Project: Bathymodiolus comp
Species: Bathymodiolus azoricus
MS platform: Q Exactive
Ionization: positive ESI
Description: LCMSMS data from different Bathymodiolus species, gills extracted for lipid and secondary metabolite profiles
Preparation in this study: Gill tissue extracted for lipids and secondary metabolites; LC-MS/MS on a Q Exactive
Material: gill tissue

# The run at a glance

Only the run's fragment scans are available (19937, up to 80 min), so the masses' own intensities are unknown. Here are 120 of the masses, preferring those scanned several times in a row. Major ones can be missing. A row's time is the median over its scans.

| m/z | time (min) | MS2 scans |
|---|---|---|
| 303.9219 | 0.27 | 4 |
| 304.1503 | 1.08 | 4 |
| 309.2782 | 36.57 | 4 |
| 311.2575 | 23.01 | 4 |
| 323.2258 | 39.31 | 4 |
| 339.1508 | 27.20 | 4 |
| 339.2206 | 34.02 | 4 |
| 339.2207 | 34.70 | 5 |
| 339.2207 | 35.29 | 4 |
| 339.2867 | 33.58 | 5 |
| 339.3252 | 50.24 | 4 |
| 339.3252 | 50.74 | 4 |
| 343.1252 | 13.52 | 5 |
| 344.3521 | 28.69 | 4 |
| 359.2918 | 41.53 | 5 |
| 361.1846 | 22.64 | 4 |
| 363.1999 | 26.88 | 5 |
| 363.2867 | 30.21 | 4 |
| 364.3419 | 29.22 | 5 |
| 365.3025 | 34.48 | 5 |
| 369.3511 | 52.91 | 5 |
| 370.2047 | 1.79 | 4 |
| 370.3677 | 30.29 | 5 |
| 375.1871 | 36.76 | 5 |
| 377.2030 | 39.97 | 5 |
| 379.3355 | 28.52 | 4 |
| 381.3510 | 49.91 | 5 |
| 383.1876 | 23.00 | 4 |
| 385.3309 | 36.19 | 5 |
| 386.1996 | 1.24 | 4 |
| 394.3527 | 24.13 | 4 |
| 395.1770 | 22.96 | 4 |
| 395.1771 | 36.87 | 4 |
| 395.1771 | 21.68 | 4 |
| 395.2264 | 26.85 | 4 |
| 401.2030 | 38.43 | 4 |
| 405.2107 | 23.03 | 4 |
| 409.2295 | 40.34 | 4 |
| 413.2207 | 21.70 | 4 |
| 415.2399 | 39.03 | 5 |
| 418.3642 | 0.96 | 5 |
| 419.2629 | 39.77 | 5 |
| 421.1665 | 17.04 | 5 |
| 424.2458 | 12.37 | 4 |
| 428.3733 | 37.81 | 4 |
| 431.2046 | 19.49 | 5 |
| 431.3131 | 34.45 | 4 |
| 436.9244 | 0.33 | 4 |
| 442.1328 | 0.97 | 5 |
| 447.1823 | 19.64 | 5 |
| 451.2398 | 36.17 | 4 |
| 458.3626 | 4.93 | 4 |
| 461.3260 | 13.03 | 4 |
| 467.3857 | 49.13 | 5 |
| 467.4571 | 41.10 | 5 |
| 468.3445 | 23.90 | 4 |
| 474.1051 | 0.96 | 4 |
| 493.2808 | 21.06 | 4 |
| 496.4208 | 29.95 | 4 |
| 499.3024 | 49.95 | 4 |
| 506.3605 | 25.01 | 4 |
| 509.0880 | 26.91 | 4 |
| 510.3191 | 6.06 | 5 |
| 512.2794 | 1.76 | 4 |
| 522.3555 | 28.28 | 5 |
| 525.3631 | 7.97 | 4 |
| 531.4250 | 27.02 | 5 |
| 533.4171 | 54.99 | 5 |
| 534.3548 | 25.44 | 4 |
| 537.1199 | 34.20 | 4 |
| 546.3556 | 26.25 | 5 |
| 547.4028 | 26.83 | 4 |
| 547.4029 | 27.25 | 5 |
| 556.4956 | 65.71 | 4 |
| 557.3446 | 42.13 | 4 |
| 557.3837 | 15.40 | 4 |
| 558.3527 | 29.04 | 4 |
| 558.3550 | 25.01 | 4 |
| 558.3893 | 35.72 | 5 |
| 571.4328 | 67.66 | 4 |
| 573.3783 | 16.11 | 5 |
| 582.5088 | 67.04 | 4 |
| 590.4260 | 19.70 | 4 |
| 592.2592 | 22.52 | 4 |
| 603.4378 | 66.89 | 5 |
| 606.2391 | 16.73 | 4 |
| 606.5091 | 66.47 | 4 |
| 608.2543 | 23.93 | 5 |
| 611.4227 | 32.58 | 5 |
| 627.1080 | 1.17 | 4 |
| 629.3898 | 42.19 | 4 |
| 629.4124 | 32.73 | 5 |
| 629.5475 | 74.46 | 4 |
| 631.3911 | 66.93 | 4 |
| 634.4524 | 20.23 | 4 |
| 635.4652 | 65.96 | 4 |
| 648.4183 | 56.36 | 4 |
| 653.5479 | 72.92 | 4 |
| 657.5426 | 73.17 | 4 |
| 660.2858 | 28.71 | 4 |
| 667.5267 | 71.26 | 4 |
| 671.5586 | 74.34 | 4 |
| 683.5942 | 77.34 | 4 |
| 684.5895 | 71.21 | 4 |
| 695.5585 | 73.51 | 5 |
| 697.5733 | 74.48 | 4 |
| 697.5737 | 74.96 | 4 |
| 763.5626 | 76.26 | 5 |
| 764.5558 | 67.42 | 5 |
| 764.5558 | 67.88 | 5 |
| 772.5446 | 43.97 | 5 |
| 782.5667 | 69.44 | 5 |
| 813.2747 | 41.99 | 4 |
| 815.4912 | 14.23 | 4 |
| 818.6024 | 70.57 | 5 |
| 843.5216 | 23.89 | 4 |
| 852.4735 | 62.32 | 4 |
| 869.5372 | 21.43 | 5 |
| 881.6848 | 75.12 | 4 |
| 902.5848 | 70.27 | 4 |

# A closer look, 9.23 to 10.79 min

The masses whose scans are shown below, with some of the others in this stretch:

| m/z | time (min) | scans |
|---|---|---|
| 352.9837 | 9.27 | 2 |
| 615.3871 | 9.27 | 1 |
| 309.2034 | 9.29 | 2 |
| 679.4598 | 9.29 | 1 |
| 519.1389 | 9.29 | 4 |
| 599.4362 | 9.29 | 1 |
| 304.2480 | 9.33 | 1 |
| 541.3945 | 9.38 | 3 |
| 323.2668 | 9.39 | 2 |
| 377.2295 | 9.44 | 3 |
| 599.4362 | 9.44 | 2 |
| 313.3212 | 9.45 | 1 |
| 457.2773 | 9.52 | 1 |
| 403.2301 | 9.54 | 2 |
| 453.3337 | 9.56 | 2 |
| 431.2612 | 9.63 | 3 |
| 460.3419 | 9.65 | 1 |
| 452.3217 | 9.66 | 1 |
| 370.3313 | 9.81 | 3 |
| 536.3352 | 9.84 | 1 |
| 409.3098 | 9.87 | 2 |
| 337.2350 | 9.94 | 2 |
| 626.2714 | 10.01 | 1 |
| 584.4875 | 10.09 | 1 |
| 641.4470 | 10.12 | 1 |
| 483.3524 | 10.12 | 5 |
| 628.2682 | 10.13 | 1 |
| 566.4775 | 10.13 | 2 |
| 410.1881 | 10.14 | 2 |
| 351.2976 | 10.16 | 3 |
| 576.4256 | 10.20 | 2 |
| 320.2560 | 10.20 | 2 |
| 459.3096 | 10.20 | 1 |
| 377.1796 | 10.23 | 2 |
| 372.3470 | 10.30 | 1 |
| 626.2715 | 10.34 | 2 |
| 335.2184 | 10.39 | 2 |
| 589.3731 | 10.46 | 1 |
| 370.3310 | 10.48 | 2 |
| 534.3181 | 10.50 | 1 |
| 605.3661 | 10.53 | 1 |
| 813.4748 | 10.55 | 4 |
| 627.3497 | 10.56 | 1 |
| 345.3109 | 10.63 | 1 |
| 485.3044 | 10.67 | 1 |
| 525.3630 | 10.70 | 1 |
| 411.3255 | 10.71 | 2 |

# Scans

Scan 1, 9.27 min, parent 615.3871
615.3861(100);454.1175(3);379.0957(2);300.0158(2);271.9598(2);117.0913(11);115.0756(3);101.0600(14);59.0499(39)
Low-mass fragments fit 117.0913 C6H13O2+, 115.0756 C6H11O2+, 101.0600 C5H9O2+. No formula scored well. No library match.

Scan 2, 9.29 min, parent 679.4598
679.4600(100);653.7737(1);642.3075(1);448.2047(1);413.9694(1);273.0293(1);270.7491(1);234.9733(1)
Ion formula C33H68NaO12+; adduct and structure open. This ion alone may not settle the call.

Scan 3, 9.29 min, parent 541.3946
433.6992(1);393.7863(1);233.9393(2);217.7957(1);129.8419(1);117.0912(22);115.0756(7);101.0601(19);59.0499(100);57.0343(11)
[M+H]+ of C27H56O10, probably PPG (9), CC(O)COC(C)COC(C)COC(C)COC(C)COC(C)COC(C)COC(C)COC(C)CO. Estimated probability 0.71. Likely class: Organooxygen compounds.
Peaks:
  57.0343: C3H5O+
  59.0499: C3H7O+
  101.0601: C5H9O2+
  115.0756: C6H11O2+
  117.0912: C6H13O2+
Structure candidates for C27H56O10 [M+H]+, most likely first:
  PPG (9), CC(O)COC(C)COC(C)COC(C)COC(C)COC(C)COC(C)COC(C)COC(C)CO: 71%
  none of these: 29%

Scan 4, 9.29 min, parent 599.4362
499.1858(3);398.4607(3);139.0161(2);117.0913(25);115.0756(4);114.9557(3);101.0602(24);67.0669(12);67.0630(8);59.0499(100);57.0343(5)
Tentatively CC(O)COC(C)COC(C)COC(C)COC(C)COCC(C)OCC(C)OCC(C)OCC(C)OCC(C)O or a related isomer (C30H62O11, [M+H]+). Estimated probability 0.52. Likely class: Organooxygen compounds.
Peaks:
  57.0343: C3H5O+
  59.0499: C3H7O+
  101.0602: C5H9O2+
  115.0756: C6H11O2+
  117.0913: C6H13O2+

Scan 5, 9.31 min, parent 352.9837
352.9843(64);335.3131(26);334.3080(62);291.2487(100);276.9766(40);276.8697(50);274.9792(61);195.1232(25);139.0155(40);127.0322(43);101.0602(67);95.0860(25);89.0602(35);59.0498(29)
Low-mass fragments fit 101.0602 C5H9O2+, 95.0860 C7H11+, 89.0602 C4H9O2+, 59.0498 C3H7O+. No formula scored well. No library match.

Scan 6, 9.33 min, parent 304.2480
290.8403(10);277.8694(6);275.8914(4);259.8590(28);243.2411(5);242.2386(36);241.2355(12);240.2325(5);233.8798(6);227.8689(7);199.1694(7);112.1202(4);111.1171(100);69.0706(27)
[M+NH4]+ of C16H30O4; best candidate, uncertain: 2,2,4-Trimethyl-1,3-pentadienol diisobutyrate, CC(C)C(=O)OCC(C)(C)C(OC(=O)C(C)C)C(C)C. Estimated probability 0.69.
Peaks:
  69.0706: C5H9+
  111.1171: C8H15+
  199.1694: C12H23O2+
  240.2325: C15H30NO+
Structure candidates for C16H30O4 [M+NH4]+, most likely first:
  2,2,4-Trimethyl-1,3-pentadienol diisobutyrate, CC(C)C(=O)OCC(C)(C)C(OC(=O)C(C)C)C(C)C: 69%
  (3-butanoyloxy-2,2,4-trimethylpentyl) butanoate, CCCC(=O)OCC(C)(C)C(OC(=O)CCC)C(C)C: 5%
  none of these: 26%

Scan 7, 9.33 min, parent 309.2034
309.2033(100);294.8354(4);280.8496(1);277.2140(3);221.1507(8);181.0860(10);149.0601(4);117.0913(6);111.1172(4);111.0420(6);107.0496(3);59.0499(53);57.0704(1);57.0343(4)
[M+Na]+ of C16H30O4; best candidate, uncertain: 2,2,4-Trimethyl-1,3-pentadienol diisobutyrate, CC(C)C(=O)OCC(C)(C)C(OC(=O)C(C)C)C(C)C. Estimated probability 0.52.
Peaks:
  57.0343: C3H5O+
  59.0499: C3H7O+
  107.0496: C7H7O+
  111.0420: C4H8NaO2+
  111.1172: C8H15+
  117.0913: C6H13O2+
  309.2033: precursor
Structure candidates for C16H30O4 [M+Na]+, most likely first:
  2,2,4-Trimethyl-1,3-pentadienol diisobutyrate, CC(C)C(=O)OCC(C)(C)C(OC(=O)C(C)C)C(C)C: 52%
  none of these: 48%

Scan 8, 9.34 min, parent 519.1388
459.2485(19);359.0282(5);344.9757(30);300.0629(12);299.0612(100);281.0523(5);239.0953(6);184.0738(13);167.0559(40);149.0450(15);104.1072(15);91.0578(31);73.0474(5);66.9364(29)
Likely siloxane background ion. Estimated probability 0.95.

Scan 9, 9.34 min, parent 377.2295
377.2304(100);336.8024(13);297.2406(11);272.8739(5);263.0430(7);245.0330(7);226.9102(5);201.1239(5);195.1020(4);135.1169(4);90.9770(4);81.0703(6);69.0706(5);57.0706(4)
Low-mass fragments fit 135.1169 C10H15+, 81.0703 C6H9+, 69.0706 C5H9+, 57.0706 C4H9+. No formula scored well. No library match.

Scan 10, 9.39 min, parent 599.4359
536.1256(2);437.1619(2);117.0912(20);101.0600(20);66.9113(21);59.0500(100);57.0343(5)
Tentatively CC(O)COC(C)COC(C)COC(C)COC(C)COCC(C)OCC(C)OCC(C)OCC(C)OCC(C)O or a related isomer (C30H62O11, [M+H]+). Estimated probability 0.52. Likely class: Organooxygen compounds.
Peaks:
  57.0343: C3H5O+
  59.0500: C3H7O+
  101.0600: C5H9O2+
  117.0912: C6H13O2+

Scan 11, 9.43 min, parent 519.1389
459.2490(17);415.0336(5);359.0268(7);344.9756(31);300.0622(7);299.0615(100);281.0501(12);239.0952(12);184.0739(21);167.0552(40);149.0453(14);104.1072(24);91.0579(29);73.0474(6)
Low-mass fragments fit 104.1072 C5H14NO+. No formula scored well. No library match.

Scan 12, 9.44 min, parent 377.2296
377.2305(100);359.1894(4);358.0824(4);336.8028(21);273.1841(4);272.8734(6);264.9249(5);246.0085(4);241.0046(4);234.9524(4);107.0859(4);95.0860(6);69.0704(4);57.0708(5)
Low-mass fragments fit 107.0859 C8H11+, 95.0860 C7H11+, 69.0704 C5H9+. No formula scored well. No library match.

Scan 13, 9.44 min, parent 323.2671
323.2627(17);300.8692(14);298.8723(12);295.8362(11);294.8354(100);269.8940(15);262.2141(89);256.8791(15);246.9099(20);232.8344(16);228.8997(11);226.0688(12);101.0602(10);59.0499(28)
Tentative composition C17H36N2NaO2+. Some main peaks are unassigned, so the spectrum may be mixed.

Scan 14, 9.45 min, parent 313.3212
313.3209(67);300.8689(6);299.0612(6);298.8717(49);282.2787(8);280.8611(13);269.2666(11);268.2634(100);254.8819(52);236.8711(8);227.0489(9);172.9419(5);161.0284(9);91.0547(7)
Ion C19H41N2O+, likely [M+H]+ of C19H40N2O; structure open.

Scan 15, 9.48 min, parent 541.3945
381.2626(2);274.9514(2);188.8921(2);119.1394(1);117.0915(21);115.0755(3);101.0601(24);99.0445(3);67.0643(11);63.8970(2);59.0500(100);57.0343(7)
[M+H]+ of C27H56O10, probably PPG (9), CC(O)COC(C)COC(C)COC(C)COC(C)COC(C)COC(C)COC(C)COC(C)CO. Estimated probability 0.71.
Peaks:
  57.0343: C3H5O+
  59.0500: C3H7O+
  101.0601: C5H9O2+
  117.0915: C6H13O2+
Structure candidates for C27H56O10 [M+H]+, most likely first:
  PPG (9), CC(O)COC(C)COC(C)COC(C)COC(C)COC(C)COC(C)COC(C)COC(C)CO: 71%
  none of these: 29%

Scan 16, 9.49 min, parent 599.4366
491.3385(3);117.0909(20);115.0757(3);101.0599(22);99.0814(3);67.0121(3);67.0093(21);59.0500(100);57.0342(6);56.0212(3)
Tentatively CC(O)COC(C)COC(C)COC(C)COC(C)COCC(C)OCC(C)OCC(C)OCC(C)OCC(C)O or a related isomer (C30H62O11, [M+H]+). Estimated probability 0.52.
Peaks:
  57.0342: C3H5O+
  59.0500: C3H7O+
  101.0599: C5H9O2+
  117.0909: C6H13O2+

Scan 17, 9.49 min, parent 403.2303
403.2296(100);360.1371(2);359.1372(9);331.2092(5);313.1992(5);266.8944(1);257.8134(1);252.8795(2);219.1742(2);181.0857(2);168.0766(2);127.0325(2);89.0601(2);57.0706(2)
Low-mass fragments fit 168.0766 C7H10N3O2+, 89.0601 C4H9O2+, 57.0706 C4H9+. No formula scored well. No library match.

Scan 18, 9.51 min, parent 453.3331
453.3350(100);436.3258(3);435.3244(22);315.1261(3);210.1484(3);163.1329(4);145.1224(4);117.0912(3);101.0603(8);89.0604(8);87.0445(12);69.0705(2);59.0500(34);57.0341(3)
Tentative composition C23H50O6P+. Possibly formed in the source. Estimated probability 0.80.
Peaks:
  57.0341: C3H5O+
  59.0500: C3H7O+
  69.0705: C5H9+
  87.0445: C4H7O2+
  101.0603: C5H9O2+
  117.0912: C6H13O2+
  145.1224: C8H17O2+
  163.1329: C8H19O3+
  435.3244: C23H48O5P+
  453.3350: precursor

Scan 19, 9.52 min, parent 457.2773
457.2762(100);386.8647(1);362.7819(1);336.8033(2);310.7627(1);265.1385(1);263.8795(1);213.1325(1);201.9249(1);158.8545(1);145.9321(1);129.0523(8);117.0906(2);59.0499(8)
Tentatively Bis[2-(2-butoxyethoxy)ethyl] hexandioate, CCCCOCCOCCOC(=O)CCCCC(=O)OCCOCCOCCCC or a related isomer (C22H42O8, [M+Na]+). This ion alone may not settle the call. Estimated probability 0.62.
Peaks:
  59.0499: C3H7O+
  117.0906: C6H13O2+
  129.0523: C4H10NaO3+
  457.2762: precursor

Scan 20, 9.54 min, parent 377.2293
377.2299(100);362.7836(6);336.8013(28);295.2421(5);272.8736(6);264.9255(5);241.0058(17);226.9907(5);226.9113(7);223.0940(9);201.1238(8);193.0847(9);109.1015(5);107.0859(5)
Tentative composition C20H34NaO5+. A better scan would help confirm this.

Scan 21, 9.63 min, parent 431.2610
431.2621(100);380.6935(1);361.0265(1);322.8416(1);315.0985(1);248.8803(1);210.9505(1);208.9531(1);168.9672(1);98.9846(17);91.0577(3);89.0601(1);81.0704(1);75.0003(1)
Tentative composition C20H40NaO8+. This ion alone may not settle the call. Estimated probability 0.90.
Peaks:
  81.0704: C6H9+
  89.0601: C4H9O2+
  431.2621: precursor

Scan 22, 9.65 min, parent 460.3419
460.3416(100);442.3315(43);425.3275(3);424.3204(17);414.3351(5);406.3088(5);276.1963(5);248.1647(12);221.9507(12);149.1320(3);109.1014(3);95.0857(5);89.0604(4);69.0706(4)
Ion formula C28H46NO4+; adduct and structure open. Estimated probability 0.97.
Peaks:
  69.0706: C5H9+
  95.0857: C7H11+
  109.1014: C8H13+
  149.1320: C11H17+
  248.1647: C15H22NO2+
  276.1963: C17H26NO2+
  406.3088: C25H42O4+•
  442.3315: C28H44NO3+
  460.3416: precursor

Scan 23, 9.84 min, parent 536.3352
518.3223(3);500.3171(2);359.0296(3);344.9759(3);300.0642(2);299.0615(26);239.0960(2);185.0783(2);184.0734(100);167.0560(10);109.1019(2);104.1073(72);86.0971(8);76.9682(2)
A weak lead: LPC 18:2;O, C26H50NO8P, [M+H]+. Estimated probability 0.92.
Peaks:
  86.0971: C5H12N+
  104.1073: C5H14NO+
  184.0734: C5H15NO4P+

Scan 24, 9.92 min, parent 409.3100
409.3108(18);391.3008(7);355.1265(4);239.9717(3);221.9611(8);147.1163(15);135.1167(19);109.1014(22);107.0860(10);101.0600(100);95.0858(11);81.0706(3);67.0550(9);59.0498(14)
Tentative composition C28H41O2+. Estimated probability 0.68.
Peaks:
  59.0498: C3H7O+
  67.0550: C5H7+
  95.0858: C7H11+
  101.0600: C5H9O2+
  107.0860: C8H11+
  109.1014: C8H13+
  135.1167: C10H15+
  147.1163: C11H15+
  391.3008: C28H39O+
  409.3108: precursor

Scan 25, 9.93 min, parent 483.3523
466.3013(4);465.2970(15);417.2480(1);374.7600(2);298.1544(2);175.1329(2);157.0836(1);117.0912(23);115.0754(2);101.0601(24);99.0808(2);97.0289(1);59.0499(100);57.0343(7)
[M+H]+ of C24H50O9; best candidate, uncertain: PPG (8), CC(O)COC(C)COC(C)COC(C)COC(C)COC(C)COC(C)COC(C)CO. Estimated probability 0.58. Likely class: Organooxygen compounds.
Peaks:
  57.0343: C3H5O+
  59.0499: C3H7O+
  101.0601: C5H9O2+
  117.0912: C6H13O2+
Structure candidates for C24H50O9 [M+H]+, most likely first:
  PPG (8), CC(O)COC(C)COC(C)COC(C)COC(C)COC(C)COC(C)COC(C)CO: 58%
  none of these: 42%

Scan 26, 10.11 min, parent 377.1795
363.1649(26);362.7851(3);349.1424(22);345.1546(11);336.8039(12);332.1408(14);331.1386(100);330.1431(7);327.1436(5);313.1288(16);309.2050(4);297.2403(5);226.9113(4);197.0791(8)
Precursor loses CH4O to 345.1546, C2H6O to 331.1386. Tentative formulas, best first: C17H29O9+ 0.21. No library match.

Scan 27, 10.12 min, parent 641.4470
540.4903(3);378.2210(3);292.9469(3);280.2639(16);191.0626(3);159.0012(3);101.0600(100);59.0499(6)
Tentative composition C32H65O12+. Estimated probability 0.70.
Peaks:
  59.0499: C3H7O+
  101.0600: C5H9O2+
Structure candidates for C32H64O12 [M+H]+, most likely first:
  CCCCCCCCCOCCOCCOCCOCCOCCOCCOCCOCCOCCOCCOCC1CO1: 20%
  none of these: 80%

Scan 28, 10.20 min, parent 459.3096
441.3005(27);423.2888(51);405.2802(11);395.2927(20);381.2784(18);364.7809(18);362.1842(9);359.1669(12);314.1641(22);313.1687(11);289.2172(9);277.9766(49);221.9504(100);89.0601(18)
Precursor loses H2O to 441.3005, 2 H2O to 423.2888, 3 H2O to 405.2802. Low-mass fragments fit 89.0601 C4H9O2+. No formula scored well. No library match.

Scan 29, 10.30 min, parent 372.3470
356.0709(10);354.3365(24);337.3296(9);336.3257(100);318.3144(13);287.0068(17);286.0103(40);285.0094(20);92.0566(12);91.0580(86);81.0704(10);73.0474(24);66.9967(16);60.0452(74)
Precursor loses H2O to 354.3365. Low-mass fragments fit 81.0704 C6H9+, 60.0452 C2H6NO+. No formula scored well. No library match.

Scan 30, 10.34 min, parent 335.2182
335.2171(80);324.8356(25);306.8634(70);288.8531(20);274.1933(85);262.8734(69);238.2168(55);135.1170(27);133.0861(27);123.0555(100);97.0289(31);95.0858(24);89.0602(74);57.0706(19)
Low-mass fragments fit 135.1170 C10H15+, 133.0861 C6H13O3+, 123.0555 C6H7N2O+, 97.0289 C5H5O2+, 95.0858 C7H11+, 89.0602 C4H9O2+, 57.0706 C4H9+. No formula scored well. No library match.

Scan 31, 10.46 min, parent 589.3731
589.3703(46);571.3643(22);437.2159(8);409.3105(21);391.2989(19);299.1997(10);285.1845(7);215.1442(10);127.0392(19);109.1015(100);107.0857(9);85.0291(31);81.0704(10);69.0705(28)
Ion formula C34H53O8+; adduct and structure open. Estimated probability 0.99.
Peaks:
  69.0705: C5H9+
  81.0704: C6H9+
  85.0291: C4H5O2+
  107.0857: C8H11+
  109.1015: C8H13+
  127.0392: C6H7O3+
  215.1442: C15H19O+
  409.3105: C28H41O2+
  571.3643: C34H51O7+
  589.3703: precursor

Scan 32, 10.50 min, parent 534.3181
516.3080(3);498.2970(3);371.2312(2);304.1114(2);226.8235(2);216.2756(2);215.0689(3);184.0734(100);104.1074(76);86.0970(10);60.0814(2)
Likely the lipid PC 18:2 (C26H48NO8P, [M+H]+). Estimated probability 0.88.
Peaks:
  86.0970: C5H12N+
  104.1074: C5H14NO+
  184.0734: C5H15NO4P+

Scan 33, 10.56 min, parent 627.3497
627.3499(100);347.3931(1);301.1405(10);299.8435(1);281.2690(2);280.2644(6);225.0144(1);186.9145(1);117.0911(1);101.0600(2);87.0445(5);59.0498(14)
Low-mass fragments fit 117.0911 C6H13O2+, 101.0600 C5H9O2+, 87.0445 C4H7O2+, 59.0498 C3H7O+. No formula scored well. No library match.

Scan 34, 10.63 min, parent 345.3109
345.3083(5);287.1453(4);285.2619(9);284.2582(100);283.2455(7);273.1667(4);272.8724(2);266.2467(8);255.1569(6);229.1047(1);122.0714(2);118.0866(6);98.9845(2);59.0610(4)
Low-mass fragments fit 118.0866 C5H12NO2+. Tentative formulas, best first: C19H41N2O3+ 0.37. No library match.

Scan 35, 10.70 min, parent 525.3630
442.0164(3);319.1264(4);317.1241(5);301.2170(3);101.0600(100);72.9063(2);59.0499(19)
Tentative composition C26H53O10+. Estimated probability 0.74.
Peaks:
  59.0499: C3H7O+
  101.0600: C5H9O2+
Structure candidates for C26H52O10 [M+H]+, most likely first:
  CC(=O)OCCCOCCCOCCCOCCCOCCCOCCCOCCCOCCCO: 20%
  none of these: 80%

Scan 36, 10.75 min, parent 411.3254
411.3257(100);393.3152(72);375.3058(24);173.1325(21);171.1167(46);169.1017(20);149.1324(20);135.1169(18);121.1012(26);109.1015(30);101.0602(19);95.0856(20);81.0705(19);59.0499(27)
Ion formula C28H43O2+; adduct and structure open. Estimated probability 1.00.
Peaks:
  59.0499: C3H7O+
  81.0705: C6H9+
  95.0856: C7H11+
  101.0602: C5H9O2+
  109.1015: C8H13+
  121.1012: C9H13+
  135.1169: C10H15+
  149.1324: C11H17+
  169.1017: C13H13+
  171.1167: C13H15+
  173.1325: C13H17+
  375.3058: C28H39+
  393.3152: C28H41O+
  411.3257: precursor

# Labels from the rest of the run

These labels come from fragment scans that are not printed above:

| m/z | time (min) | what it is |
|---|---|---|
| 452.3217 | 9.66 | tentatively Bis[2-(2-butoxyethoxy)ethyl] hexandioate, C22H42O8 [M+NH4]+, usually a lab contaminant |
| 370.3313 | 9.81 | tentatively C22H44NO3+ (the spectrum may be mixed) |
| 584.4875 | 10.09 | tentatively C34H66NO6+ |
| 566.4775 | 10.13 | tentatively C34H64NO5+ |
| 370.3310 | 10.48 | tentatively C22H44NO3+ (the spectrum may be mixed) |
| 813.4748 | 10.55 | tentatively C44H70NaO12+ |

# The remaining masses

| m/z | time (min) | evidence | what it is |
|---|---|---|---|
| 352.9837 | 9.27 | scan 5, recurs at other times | unknown (perhaps background, or a peak's tail) |
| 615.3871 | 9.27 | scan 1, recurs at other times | unknown (perhaps background, or a peak's tail) |
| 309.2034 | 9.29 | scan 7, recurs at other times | tentatively 2,2,4-Trimethyl-1,3-pentadienol diisobutyrate, C16H30O4 [M+Na]+, usually a lab contaminant (perhaps background, or a peak's tail) |
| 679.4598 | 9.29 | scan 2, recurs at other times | probably C33H68NaO12+ (perhaps background, or a peak's tail) |
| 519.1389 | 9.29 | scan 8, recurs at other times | probably a siloxane background ion (perhaps background, or a peak's tail) |
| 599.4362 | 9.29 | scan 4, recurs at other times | tentatively CC(O)COC(C)COC(C)COC(C)COC(C)COCC(C)OCC(C)OCC(C)OCC(C)OCC(C)O or an isomer, C30H62O11 [M+H]+, usually a lab contaminant (perhaps background, or a peak's tail) |
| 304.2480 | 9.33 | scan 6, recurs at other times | tentatively 2,2,4-Trimethyl-1,3-pentadienol diisobutyrate, C16H30O4 [M+NH4]+, usually a lab contaminant (perhaps background, or a peak's tail) |
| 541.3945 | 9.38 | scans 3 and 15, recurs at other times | likely PPG (9), C27H56O10 [M+H]+, usually a lab contaminant (perhaps background, or a peak's tail) |
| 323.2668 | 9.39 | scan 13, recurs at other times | tentatively C17H36N2NaO2+ (the spectrum may be mixed) (perhaps background, or a peak's tail) |
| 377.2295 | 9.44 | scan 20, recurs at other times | tentatively C20H34NaO5+ (perhaps background, or a peak's tail) |
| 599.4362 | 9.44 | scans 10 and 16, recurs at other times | tentatively CC(O)COC(C)COC(C)COC(C)COC(C)COCC(C)OCC(C)OCC(C)OCC(C)OCC(C)O or an isomer, C30H62O11 [M+H]+, usually a lab contaminant (perhaps background, or a peak's tail) |
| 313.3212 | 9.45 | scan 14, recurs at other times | probably C19H40N2O [M+H]+ (perhaps background, or a peak's tail) |
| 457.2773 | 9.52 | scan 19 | tentatively Bis[2-(2-butoxyethoxy)ethyl] hexandioate or an isomer, C22H42O8 [M+Na]+, usually a lab contaminant |
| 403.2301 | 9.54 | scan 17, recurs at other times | unknown (perhaps background, or a peak's tail) |
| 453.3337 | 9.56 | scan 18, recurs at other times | tentatively C23H50O6P+ (perhaps background, or a peak's tail) |
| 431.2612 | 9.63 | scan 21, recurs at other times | tentatively C20H40NaO8+ (perhaps background, or a peak's tail) |
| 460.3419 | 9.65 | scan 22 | C28H46NO4+ |
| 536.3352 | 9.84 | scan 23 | tentatively LPC 18:2;O, C26H50NO8P [M+H]+ |
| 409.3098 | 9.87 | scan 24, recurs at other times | tentatively C28H41O2+ (perhaps background, or a peak's tail) |
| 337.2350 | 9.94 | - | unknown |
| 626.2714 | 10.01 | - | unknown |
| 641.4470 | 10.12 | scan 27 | tentatively C32H65O12+ |
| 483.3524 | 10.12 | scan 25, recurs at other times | tentatively PPG (8), C24H50O9 [M+H]+, usually a lab contaminant (perhaps background, or a peak's tail) |
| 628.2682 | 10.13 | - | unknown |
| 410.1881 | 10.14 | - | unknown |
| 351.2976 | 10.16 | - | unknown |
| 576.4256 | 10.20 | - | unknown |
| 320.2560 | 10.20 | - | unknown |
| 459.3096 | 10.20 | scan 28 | unknown |
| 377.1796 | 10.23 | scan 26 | unknown |
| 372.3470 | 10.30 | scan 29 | unknown |
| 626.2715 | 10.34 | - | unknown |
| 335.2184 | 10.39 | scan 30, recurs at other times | unknown (perhaps background, or a peak's tail) |
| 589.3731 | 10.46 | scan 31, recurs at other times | C34H53O8+ (perhaps background, or a peak's tail) |
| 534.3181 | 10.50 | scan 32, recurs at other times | likely PC 18:2, C26H48NO8P [M+H]+ (perhaps background, or a peak's tail) |
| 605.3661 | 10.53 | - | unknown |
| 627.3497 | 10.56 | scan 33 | unknown |
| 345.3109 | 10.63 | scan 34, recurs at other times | unknown (perhaps background, or a peak's tail) |
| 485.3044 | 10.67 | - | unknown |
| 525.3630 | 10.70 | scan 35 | tentatively C26H53O10+ |
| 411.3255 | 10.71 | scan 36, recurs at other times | C28H43O2+ (perhaps background, or a peak's tail) |